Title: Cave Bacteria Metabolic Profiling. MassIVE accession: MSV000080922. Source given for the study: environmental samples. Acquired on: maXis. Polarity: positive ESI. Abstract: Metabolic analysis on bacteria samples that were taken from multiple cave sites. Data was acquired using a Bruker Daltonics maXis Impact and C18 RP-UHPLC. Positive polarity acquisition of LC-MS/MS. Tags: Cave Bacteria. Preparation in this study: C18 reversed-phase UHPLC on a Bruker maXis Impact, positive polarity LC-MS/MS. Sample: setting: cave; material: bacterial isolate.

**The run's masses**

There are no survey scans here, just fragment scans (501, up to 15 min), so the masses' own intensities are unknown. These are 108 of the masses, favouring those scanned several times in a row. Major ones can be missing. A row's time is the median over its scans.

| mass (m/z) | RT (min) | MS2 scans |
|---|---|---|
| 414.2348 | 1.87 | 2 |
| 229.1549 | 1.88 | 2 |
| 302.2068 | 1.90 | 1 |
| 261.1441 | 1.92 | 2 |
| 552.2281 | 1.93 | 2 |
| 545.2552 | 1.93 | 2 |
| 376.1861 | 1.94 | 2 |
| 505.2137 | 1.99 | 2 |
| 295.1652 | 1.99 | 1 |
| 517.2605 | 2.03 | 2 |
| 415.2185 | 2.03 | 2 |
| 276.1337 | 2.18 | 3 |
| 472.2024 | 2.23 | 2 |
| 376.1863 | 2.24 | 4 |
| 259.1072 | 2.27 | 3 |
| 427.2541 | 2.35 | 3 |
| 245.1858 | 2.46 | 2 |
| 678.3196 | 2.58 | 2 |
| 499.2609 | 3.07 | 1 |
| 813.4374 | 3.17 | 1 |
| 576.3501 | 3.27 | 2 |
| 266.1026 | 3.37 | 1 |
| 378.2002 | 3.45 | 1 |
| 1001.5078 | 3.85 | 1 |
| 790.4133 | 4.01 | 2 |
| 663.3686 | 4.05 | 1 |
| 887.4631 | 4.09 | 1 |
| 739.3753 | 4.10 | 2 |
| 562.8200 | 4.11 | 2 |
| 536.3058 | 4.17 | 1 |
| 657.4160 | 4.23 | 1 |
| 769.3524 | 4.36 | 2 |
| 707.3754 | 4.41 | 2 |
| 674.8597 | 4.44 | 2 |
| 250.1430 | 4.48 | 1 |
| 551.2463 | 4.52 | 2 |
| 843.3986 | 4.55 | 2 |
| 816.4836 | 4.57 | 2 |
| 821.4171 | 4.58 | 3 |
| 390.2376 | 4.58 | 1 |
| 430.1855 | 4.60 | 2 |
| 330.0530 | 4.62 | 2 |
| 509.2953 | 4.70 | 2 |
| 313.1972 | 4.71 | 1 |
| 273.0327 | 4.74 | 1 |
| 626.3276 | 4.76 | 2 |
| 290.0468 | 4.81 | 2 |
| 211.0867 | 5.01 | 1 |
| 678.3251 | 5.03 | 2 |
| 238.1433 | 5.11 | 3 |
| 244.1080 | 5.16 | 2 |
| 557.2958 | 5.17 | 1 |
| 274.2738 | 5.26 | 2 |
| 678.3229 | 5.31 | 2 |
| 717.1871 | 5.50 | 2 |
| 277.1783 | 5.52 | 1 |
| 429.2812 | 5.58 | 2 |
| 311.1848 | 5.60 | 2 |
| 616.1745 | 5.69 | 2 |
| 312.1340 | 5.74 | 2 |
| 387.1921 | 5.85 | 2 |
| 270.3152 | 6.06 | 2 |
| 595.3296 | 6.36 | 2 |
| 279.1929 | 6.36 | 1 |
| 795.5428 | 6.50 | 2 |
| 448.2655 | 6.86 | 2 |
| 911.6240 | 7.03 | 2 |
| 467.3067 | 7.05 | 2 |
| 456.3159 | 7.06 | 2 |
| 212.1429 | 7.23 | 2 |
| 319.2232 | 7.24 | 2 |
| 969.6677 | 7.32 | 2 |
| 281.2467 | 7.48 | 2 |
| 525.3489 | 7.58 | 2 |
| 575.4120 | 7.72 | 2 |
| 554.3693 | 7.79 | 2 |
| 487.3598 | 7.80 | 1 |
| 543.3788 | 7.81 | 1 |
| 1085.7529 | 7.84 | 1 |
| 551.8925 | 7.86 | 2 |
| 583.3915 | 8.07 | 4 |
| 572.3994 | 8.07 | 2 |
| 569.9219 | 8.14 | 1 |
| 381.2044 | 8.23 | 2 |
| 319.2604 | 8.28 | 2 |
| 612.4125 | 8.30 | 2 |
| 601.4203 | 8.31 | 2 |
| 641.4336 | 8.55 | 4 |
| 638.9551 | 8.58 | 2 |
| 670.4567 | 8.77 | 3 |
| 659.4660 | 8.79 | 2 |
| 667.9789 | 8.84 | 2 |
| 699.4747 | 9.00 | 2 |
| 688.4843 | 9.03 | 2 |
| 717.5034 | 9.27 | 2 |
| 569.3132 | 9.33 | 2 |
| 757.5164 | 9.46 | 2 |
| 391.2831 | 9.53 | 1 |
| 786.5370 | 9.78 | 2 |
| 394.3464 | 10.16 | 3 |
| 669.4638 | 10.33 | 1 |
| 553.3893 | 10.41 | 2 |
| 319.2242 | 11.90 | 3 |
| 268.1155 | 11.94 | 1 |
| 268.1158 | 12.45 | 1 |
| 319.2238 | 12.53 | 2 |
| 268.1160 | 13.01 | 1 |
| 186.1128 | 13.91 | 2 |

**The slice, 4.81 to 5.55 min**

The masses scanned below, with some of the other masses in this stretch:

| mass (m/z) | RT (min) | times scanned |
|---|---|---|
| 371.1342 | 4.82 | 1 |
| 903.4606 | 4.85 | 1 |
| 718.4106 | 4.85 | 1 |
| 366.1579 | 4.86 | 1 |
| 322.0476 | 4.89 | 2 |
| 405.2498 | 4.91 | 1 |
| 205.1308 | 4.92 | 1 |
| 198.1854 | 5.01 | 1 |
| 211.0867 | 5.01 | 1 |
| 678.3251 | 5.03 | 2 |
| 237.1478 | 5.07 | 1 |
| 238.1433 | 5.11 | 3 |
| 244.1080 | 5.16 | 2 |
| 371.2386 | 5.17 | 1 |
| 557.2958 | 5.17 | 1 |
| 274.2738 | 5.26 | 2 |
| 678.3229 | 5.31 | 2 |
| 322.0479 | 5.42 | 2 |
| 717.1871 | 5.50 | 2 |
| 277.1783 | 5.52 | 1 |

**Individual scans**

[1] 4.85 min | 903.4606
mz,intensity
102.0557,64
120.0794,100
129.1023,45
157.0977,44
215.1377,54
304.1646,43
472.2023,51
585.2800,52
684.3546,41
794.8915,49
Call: Fragments with one fitting formula: 102.0557 C4H8NO2+. No confident formula. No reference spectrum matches.

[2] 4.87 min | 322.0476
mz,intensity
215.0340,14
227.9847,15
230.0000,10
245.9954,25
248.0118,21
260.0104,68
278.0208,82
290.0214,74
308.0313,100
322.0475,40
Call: Losses from the precursor: CH4O to 290.0214. Tentative formulas, best first: C15H13ClNO5+ 0.13. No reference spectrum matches.

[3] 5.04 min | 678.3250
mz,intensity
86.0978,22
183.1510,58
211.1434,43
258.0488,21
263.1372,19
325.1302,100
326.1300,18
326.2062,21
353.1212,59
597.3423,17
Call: Fragments with one fitting formula: 86.0978 C5H12N+. No confident formula. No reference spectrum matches.

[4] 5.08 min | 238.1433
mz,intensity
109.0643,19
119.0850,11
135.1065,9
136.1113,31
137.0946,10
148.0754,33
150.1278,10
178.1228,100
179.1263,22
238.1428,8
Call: Likely formula C13H19NO3 ([M+H]+, ion C13H20NO3+).
Assigned peaks: 109.0643 C7H9O+; 119.0850 C9H11+; 136.1113 C9H14N+; 137.0946 C9H13O+; 148.0754 C9H10NO+; 150.1278 C10H16N+; 178.1228 C11H16NO+; 238.1428 C13H20NO3+ precursor

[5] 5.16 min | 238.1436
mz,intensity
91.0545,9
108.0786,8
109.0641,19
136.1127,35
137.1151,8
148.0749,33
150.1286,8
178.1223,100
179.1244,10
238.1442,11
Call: Likely formula C13H19NO3 ([M+H]+, ion C13H20NO3+).
Assigned peaks: 91.0545 C7H7+; 109.0641 C7H9O+; 136.1127 C9H14N+; 148.0749 C9H10NO+; 150.1286 C10H16N+; 178.1223 C11H16NO+; 238.1442 C13H20NO3+ precursor

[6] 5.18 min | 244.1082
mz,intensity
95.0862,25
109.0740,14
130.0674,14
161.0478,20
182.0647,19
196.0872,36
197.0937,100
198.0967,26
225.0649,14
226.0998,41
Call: Best ion formula, uncertain: C13H14N3O2+.

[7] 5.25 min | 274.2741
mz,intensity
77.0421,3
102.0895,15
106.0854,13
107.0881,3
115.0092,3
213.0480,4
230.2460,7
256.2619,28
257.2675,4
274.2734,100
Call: Best ion formula, uncertain: C16H36NO2+.
Chance of each structure: Palmitic acid, CCCCCCCCCCCCCCCC(=O)O as [M+NH4]+ (0.25); Lauryldiethanolamine, CCCCCCCCCCCCN(CCO)CCO as [M+H]+ (0.17); Methyl pentadecanoate, CCCCCCCCCCCCCCC(=O)OC as [M+NH4]+ (0.03); something else (0.55)
Assigned peaks: 106.0854 C4H12NO2+; 230.2460 C14H32NO+; 256.2619 C16H34NO+; 274.2734 C16H36NO2+ precursor

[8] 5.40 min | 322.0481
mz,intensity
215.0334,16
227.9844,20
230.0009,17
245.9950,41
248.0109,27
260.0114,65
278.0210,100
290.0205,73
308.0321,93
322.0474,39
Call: Losses from the precursor: CH4O to 290.0205. Tentative formulas, best first: C13H12N3O5S+ 0.44. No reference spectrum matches.

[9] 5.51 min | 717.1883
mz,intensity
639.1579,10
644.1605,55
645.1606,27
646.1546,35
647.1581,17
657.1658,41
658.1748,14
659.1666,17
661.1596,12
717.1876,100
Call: Losses from the precursor: C2H4O2 to 657.1658. No confident formula. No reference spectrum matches.

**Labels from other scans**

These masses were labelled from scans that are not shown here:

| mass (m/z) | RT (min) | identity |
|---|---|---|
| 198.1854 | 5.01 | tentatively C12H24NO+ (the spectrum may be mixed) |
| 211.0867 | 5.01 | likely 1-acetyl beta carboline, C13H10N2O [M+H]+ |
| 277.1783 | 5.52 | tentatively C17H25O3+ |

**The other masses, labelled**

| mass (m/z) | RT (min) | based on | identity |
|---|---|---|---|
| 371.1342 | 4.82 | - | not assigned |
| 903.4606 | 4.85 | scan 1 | not assigned |
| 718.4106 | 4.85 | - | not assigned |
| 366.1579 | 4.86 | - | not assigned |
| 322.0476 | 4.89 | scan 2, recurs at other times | not assigned (perhaps background, or a peak's tail) |
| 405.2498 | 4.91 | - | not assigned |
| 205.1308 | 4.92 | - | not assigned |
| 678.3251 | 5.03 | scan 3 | not assigned |
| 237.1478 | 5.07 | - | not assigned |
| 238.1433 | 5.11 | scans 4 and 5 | probably C13H19NO3 [M+H]+ |
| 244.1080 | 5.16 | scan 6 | tentatively C13H14N3O2+ |
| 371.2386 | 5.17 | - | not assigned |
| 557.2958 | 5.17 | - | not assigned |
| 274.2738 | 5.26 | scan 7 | tentatively C16H36NO2+ |
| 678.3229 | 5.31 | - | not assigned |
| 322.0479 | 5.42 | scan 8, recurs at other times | not assigned (perhaps background, or a peak's tail) |
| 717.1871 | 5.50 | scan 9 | not assigned |